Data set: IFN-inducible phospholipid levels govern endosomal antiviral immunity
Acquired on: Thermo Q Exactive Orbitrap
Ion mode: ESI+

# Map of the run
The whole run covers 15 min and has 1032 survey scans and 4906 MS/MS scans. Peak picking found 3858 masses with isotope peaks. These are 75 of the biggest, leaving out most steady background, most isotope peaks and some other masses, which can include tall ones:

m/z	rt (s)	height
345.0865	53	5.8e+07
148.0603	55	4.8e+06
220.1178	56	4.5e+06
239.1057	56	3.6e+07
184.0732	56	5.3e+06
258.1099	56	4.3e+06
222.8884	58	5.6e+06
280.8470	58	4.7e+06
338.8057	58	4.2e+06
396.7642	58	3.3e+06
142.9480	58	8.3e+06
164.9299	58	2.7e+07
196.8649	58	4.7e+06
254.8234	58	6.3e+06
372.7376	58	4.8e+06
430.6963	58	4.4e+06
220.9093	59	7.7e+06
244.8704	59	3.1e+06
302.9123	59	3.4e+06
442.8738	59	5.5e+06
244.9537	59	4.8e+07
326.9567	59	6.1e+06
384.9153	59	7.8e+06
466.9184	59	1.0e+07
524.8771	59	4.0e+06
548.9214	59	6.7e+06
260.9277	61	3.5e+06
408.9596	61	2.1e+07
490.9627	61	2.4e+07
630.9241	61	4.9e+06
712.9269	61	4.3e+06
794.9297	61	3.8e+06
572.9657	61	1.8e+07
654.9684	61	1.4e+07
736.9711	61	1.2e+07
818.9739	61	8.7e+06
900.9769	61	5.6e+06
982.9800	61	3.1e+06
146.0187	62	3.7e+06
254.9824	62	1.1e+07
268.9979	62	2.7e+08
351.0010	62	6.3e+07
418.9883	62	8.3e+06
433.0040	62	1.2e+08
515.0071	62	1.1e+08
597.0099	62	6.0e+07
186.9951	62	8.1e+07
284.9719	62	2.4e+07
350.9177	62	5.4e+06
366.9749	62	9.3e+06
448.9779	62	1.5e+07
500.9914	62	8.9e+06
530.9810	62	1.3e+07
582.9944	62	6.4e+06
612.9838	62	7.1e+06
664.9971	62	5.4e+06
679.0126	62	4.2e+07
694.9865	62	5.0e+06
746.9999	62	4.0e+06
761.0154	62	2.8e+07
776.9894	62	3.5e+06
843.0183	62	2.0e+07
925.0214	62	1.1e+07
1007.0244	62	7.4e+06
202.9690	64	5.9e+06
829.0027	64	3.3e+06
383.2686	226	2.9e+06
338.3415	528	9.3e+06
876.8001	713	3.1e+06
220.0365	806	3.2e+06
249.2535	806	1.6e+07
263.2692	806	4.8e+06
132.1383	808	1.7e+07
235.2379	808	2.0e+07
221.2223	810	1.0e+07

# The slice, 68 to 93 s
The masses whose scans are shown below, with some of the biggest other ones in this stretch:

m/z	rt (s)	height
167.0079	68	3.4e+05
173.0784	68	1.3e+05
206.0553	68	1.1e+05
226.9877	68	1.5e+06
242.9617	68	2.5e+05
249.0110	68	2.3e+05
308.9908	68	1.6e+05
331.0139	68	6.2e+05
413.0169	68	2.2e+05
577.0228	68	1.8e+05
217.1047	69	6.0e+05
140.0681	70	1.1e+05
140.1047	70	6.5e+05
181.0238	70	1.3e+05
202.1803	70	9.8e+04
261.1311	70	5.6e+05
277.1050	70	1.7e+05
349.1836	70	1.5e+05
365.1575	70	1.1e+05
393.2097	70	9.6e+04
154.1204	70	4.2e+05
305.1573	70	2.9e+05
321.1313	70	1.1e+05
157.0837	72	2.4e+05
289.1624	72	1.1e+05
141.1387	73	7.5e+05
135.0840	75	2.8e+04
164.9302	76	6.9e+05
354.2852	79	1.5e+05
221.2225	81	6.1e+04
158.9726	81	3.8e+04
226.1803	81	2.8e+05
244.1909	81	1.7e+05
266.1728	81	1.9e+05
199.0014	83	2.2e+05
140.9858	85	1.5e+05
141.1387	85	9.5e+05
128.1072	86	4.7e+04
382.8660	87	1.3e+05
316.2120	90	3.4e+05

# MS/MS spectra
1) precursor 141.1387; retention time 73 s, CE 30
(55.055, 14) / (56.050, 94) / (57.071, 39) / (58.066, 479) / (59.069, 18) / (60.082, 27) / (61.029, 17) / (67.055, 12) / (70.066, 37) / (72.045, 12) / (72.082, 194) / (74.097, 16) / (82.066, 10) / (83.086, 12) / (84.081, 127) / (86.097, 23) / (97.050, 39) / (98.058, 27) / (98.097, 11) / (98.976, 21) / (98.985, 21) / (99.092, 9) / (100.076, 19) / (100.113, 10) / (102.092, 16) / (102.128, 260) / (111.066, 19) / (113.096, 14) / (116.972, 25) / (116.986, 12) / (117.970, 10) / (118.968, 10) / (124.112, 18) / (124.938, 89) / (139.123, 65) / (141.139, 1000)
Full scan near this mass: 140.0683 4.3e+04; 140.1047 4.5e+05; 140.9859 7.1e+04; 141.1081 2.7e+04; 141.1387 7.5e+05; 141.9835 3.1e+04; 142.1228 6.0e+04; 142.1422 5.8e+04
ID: Ion C8H17N2+, likely [M+H]+ of C8H16N2; structure open. (p = 0.71).
Assigned peaks:
- 141.139 = precursor
- 102.128 = C6H16N+ (loss of C2HN)
- 86.097 = C5H12N+ (loss of C3H5N)
- 84.081 = C5H10N+ (loss of C3H7N)
- 72.082 = C4H10N+ (loss of C4H7N)
- 70.066 = C4H8N+ (loss of C4H9N)
- 60.082 = C3H10N+ (loss of C5H7N)
- 58.066 = C3H8N+ (loss of C5H9N)
- 57.071 = C4H9+ (loss of C4H8N2)
- 56.050 = C3H6N+ (loss of C5H11N)

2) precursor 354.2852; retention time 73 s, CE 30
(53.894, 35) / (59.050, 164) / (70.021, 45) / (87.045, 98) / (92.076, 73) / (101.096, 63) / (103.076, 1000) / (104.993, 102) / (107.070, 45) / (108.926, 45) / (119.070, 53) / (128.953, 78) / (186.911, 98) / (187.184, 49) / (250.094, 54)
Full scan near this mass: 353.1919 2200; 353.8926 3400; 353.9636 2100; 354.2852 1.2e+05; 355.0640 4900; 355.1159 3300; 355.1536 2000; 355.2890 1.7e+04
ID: Ion formula probably C17H40NO6+. This spectrum alone may not be enough to confirm it. (p = 0.73).
Assigned peaks:
- 119.070 = C5H11O3+
- 107.070 = C4H11O3+
- 103.076 = C5H11O2+
- 101.096 = C6H13O+
- 87.045 = C4H7O2+
- 59.050 = C3H7O+
Possible structures for C17H36O6 [M+NH4]+ (probability):
- CCOCC(C)OCC(C)OCC(C)OCC(C)OCC(C)O (0.12)
- CCOC(C)COC(C)COC(C)COC(C)COC(C)CO (0.09)
- not listed (0.79)

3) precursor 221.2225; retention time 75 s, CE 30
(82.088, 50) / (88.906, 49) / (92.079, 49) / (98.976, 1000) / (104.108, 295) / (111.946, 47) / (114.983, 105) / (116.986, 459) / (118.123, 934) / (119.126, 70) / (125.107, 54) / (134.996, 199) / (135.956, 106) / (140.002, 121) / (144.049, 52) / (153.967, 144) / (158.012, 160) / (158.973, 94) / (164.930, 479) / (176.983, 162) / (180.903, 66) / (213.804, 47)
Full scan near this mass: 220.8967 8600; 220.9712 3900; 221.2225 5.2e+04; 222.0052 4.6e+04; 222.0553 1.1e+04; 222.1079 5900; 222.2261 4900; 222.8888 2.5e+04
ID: By mass alone: 118.123 C6H16NO+, 104.108 C5H14NO+. Commonly read as 104.108 (choline), though other structures fit. The spectrum may be mixed.

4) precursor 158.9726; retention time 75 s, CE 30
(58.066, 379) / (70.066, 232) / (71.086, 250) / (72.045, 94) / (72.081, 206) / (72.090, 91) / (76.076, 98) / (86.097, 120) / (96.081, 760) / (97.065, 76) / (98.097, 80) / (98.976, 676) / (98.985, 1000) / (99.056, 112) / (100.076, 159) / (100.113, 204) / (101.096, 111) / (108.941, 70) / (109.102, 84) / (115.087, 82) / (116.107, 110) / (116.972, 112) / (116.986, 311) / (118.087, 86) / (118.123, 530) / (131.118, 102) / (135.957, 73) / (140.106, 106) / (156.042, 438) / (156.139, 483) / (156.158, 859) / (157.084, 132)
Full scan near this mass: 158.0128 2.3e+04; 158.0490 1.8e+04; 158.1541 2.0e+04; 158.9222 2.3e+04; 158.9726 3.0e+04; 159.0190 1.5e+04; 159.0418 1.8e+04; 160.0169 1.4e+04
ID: Unassigned. The spectrum may be mixed.

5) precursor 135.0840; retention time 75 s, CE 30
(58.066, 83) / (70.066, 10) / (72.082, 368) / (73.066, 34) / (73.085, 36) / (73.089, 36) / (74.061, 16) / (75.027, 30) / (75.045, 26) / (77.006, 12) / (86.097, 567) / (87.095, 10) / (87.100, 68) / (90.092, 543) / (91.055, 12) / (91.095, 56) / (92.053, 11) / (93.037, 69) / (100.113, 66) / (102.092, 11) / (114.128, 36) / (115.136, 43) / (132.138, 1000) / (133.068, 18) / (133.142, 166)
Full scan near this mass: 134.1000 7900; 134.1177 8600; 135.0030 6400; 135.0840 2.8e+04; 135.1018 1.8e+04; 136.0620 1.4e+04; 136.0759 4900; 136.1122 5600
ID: Unknown. The spectrum may be mixed.

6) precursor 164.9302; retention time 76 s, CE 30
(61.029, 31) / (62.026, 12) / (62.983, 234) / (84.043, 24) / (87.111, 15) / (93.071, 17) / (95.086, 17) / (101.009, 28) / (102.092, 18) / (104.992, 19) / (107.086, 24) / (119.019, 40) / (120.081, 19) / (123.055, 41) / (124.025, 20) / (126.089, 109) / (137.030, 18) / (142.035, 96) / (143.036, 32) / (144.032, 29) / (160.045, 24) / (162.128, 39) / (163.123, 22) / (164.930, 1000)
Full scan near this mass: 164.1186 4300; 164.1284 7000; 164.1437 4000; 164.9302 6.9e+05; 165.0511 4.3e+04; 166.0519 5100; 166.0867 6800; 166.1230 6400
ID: No confident match or formula.

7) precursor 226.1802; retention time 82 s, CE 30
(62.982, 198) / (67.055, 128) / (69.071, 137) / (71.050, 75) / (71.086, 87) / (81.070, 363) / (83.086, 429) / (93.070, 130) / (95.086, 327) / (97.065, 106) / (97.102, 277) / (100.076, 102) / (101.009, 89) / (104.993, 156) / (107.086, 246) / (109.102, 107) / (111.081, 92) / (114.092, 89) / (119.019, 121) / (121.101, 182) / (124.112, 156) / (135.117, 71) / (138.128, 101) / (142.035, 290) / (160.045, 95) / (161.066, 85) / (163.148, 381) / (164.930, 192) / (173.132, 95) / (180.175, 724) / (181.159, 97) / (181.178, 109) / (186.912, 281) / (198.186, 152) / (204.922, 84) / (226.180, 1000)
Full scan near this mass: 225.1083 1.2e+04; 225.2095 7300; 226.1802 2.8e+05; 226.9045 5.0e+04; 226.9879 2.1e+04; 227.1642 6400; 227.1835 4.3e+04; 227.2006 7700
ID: Ion formula C13H24NO2+; adduct and structure open. (p = 1.00).
Assigned peaks:
- 226.180 = precursor
- 198.186 = C12H24NO+ (loss of CO)
- 181.159 = C12H21O+ (loss of CH3NO)
- 180.175 = C12H22N+ (loss of CH2O2)
- 163.148 = C12H19+ (loss of CH5NO2)
- 138.128 = C9H16N+ (loss of C4H8O2)
- 135.117 = C10H15+ (loss of C3H9NO2)
- 124.112 = C8H14N+ (loss of C5H10O2)
- 121.101 = C9H13+ (loss of C4H11NO2)
- 114.092 = C6H12NO+ (loss of C7H12O)
- 111.081 = C7H11O+ (loss of C6H13NO)
- 109.102 = C8H13+ (loss of C5H11NO2)
- 107.086 = C8H11+ (loss of C5H13NO2)
- 100.076 = C5H10NO+ (loss of C8H14O)
- 97.102 = C7H13+ (loss of C6H11NO2)
- 97.065 = C6H9O+ (loss of C7H15NO)
- 95.086 = C7H11+ (loss of C6H13NO2)
- 93.070 = C7H9+ (loss of C6H15NO2)
- 83.086 = C6H11+ (loss of C7H13NO2)
- 81.070 = C6H9+ (loss of C7H15NO2)
- 71.086 = C5H11+ (loss of C8H13NO2)
- 71.050 = C4H7O+ (loss of C9H17NO)
- 69.071 = C5H9+ (loss of C8H15NO2)
- 67.055 = C5H7+ (loss of C8H17NO2)
Possible structures (probability):
- 13-amino-13-oxotridecanoic acid, NC(=O)CCCCCCCCCCCC(=O)O as [M+H-H2O]+ (in silico) (0.09)
- azacyclotetradecane-2,14-dione, O=C1CCCCCCCCCCCC(=O)N1 as [M+H]+ (0.03)
- 12-(methylamino)-12-oxododecanoic acid, CNC(=O)CCCCCCCCCCC(=O)O as [M+H-H2O]+ (0.03)
- not listed (0.85)

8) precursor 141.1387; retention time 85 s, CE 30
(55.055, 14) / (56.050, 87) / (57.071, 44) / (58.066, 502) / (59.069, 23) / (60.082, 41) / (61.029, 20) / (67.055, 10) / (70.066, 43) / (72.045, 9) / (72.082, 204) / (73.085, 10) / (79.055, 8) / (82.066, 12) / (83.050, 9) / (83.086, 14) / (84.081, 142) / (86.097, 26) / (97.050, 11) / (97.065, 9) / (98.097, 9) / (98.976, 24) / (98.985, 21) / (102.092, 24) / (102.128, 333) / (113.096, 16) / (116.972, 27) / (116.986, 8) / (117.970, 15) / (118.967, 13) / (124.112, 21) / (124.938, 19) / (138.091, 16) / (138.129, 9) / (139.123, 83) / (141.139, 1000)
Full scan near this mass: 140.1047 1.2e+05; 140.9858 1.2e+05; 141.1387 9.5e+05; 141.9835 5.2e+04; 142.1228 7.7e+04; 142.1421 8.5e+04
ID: Ion C8H17N2+, likely [M+H]+ of C8H16N2; structure open. (p = 0.72).
Assigned peaks:
- 141.139 = precursor
- 124.112 = C8H14N+ (loss of NH3)
- 102.128 = C6H16N+ (loss of C2HN)
- 86.097 = C5H12N+ (loss of C3H5N)
- 84.081 = C5H10N+ (loss of C3H7N)
- 72.082 = C4H10N+ (loss of C4H7N)
- 70.066 = C4H8N+ (loss of C4H9N)
- 60.082 = C3H10N+ (loss of C5H7N)
- 58.066 = C3H8N+ (loss of C5H9N)
- 57.071 = C4H9+ (loss of C4H8N2)
- 56.050 = C3H6N+ (loss of C5H11N)

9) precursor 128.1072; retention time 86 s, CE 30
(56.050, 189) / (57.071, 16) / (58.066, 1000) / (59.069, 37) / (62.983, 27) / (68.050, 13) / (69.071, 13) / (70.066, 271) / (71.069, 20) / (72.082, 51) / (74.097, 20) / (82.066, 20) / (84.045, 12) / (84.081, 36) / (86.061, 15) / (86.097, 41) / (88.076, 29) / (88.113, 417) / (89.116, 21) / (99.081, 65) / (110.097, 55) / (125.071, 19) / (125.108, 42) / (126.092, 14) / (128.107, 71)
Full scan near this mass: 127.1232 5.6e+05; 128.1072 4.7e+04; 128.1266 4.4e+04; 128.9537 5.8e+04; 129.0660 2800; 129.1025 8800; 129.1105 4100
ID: Ion C7H14NO+, likely [M+H]+ of C7H13NO; structure open. (p = 0.86) The spectrum may be mixed.
Assigned peaks:
- 128.107 = precursor
- 110.097 = C7H12N+ (loss of H2O)
- 99.081 = C6H11O+ (loss of CH3N)
- 86.097 = C5H12N+ (loss of C2H2O)
- 72.082 = C4H10N+ (loss of C3H4O)
- 70.066 = C4H8N+ (loss of C3H6O)
- 58.066 = C3H8N+ (loss of C4H6O)
- 56.050 = C3H6N+ (loss of C4H8O)

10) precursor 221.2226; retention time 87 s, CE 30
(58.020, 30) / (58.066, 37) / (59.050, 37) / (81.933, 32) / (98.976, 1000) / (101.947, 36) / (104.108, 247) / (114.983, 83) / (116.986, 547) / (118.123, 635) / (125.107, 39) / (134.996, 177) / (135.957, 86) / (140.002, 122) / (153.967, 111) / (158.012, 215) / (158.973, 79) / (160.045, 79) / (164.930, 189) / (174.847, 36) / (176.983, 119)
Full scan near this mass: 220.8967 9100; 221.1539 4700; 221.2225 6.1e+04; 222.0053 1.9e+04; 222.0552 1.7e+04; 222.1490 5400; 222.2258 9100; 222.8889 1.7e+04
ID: By mass alone: 118.123 C6H16NO+, 104.108 C5H14NO+. Commonly read as 104.108 (choline), though other structures fit.

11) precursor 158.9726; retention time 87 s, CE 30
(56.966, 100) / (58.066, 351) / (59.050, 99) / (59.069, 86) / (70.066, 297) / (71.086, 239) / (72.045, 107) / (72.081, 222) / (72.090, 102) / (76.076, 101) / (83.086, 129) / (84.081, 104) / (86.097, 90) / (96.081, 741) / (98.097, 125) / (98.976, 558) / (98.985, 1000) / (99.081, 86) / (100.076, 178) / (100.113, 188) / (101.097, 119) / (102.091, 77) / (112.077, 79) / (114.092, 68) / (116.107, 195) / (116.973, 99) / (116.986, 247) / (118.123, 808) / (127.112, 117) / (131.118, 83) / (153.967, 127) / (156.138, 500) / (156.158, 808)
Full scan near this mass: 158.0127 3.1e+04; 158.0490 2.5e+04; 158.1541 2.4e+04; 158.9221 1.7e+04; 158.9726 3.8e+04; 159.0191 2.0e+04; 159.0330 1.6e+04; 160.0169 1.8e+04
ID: Not annotated. The spectrum may be mixed.

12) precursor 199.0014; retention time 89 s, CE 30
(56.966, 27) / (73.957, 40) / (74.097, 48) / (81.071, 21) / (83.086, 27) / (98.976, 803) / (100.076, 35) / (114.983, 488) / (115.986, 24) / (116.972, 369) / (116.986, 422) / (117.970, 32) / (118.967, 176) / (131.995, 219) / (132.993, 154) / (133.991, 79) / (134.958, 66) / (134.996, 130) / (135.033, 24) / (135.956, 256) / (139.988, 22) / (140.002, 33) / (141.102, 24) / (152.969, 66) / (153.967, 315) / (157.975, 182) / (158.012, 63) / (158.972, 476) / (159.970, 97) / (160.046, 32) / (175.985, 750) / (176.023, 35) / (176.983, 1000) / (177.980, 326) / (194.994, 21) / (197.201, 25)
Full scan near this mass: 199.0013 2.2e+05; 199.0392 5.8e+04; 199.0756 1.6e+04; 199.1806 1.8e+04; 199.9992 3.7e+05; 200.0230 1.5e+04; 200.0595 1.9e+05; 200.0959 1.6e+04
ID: Reads as inorganic or metal-containing ion. (p = 0.80)

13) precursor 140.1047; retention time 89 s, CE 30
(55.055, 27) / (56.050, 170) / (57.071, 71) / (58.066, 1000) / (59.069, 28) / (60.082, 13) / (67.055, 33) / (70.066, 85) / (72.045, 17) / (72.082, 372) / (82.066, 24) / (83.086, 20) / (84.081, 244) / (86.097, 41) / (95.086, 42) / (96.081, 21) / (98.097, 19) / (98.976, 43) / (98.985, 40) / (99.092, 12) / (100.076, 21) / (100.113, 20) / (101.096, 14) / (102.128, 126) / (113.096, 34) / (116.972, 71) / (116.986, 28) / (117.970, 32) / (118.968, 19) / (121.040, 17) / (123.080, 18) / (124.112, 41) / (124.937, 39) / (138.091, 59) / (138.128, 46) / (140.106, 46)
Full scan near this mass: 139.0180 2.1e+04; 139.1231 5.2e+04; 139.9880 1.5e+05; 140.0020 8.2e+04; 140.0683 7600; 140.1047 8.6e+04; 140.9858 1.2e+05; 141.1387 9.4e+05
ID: Ion formula probably C6H15NNaO+. (p = 0.79) The spectrum may be mixed.
Assigned peaks:
- 140.106 = precursor
- 86.097 = C5H12N+ (loss of CH3NaO)
- 84.081 = C5H10N+
- 72.082 = C4H10N+ (loss of C2H5NaO)
- 70.066 = C4H8N+
- 58.066 = C3H8N+ (loss of C3H7NaO)
- 57.071 = C4H9+ (loss of C2H6NNaO)
- 56.050 = C3H6N+
Possible structures for C6H15NO [M+Na]+ (probability):
- N,N-Diethylethanolamine, CCN(CC)CCO (0.15)
- not listed (0.85)

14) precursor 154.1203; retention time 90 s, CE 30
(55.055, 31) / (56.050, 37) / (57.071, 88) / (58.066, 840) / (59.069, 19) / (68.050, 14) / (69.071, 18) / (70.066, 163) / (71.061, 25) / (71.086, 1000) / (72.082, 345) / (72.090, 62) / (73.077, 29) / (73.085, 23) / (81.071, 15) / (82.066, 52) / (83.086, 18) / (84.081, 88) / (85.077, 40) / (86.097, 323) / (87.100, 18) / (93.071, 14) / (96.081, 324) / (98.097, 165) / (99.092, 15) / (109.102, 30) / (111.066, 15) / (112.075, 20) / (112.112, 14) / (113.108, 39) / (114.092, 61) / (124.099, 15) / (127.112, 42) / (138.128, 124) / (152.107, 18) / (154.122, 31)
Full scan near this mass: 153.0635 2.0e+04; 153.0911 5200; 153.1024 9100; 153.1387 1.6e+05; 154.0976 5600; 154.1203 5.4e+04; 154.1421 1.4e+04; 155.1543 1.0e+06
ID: Ion C7H17NNaO+, likely [M+Na]+ of C7H17NO; structure open. (p = 0.74). Likely class: Organonitrogen compounds. Another ion of the same compound would help confirm this.
Assigned peaks:
- 154.122 = precursor
- 98.097 = C6H12N+
- 86.097 = C5H12N+ (loss of C2H5NaO)
- 84.081 = C5H10N+
- 72.082 = C4H10N+ (loss of C3H7NaO)
- 71.086 = C5H11+ (loss of C2H6NNaO)
- 70.066 = C4H8N+
- 58.066 = C3H8N+ (loss of C4H9NaO)
- 57.071 = C4H9+ (loss of C3H8NNaO)

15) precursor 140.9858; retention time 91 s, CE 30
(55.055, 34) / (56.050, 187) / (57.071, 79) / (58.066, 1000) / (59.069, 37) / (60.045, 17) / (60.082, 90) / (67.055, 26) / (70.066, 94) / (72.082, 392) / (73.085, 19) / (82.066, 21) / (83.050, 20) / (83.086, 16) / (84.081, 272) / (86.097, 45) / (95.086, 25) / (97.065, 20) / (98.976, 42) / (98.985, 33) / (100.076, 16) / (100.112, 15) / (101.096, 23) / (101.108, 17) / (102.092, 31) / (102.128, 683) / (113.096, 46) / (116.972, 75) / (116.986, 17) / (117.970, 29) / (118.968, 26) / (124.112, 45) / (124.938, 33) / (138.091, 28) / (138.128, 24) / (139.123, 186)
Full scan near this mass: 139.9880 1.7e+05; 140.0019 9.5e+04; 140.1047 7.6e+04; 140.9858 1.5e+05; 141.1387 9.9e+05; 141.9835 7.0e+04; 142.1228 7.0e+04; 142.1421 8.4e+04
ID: No confident match or formula. The spectrum may be mixed.

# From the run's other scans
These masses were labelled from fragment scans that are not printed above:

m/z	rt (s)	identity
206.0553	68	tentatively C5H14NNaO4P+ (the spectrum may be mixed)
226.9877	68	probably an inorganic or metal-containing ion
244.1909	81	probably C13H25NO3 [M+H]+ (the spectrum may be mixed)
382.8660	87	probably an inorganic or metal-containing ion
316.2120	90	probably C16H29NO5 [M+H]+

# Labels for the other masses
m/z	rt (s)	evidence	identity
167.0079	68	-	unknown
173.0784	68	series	probably a PEG-type polymer or detergent, one of a series with steps of C2H4O
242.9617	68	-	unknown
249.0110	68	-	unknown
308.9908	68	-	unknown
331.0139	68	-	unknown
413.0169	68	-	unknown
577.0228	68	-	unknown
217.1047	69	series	probably a PEG-type polymer or detergent, one of a series with steps of C2H4O
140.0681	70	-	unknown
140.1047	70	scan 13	tentatively C6H15NNaO+ (the spectrum may be mixed)
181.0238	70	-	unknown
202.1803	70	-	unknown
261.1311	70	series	probably a PEG-type polymer or detergent, one of a series with steps of C2H4O
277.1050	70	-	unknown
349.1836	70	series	probably a PEG-type polymer or detergent, one of a series with steps of C2H4O
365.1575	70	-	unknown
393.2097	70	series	probably a PEG-type polymer or detergent, one of a series with steps of C2H4O
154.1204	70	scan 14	probably C7H17NO [M+Na]+
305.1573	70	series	probably a PEG-type polymer or detergent, one of a series with steps of C2H4O
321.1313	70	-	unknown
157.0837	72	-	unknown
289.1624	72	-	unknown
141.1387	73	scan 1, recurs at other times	probably C8H16N2 [M+H]+ (perhaps background, or a peak's tail)
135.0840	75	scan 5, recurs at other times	unknown (perhaps background, or a peak's tail)
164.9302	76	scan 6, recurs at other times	unknown (perhaps background, or a peak's tail)
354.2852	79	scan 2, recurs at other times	tentatively C17H40NO6+ (perhaps background, or a peak's tail)
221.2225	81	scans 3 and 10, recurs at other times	unknown (perhaps background, or a peak's tail)
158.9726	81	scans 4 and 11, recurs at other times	unknown (perhaps background, or a peak's tail)
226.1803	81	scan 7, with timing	probably [M+H-H2O]+ of the molecule that gives 244.1909 (C13H25NO3)
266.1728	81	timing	probably [M+Na]+ of the molecule that gives 244.1909 (C13H25NO3)
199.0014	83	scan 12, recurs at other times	probably an inorganic or metal-containing ion (perhaps background, or a peak's tail)
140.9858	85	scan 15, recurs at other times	unknown (perhaps background, or a peak's tail)
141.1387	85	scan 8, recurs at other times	probably C8H16N2 [M+H]+ (perhaps background, or a peak's tail)
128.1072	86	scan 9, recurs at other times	probably C7H13NO [M+H]+ (the spectrum may be mixed) (perhaps background, or a peak's tail)

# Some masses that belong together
- At 81 s, 3 masses probably come from one molecule, C13H25NO3: 244.1909 [M+H]+, 266.1728 [M+Na]+ and 226.1803 [M+H-H2O]+.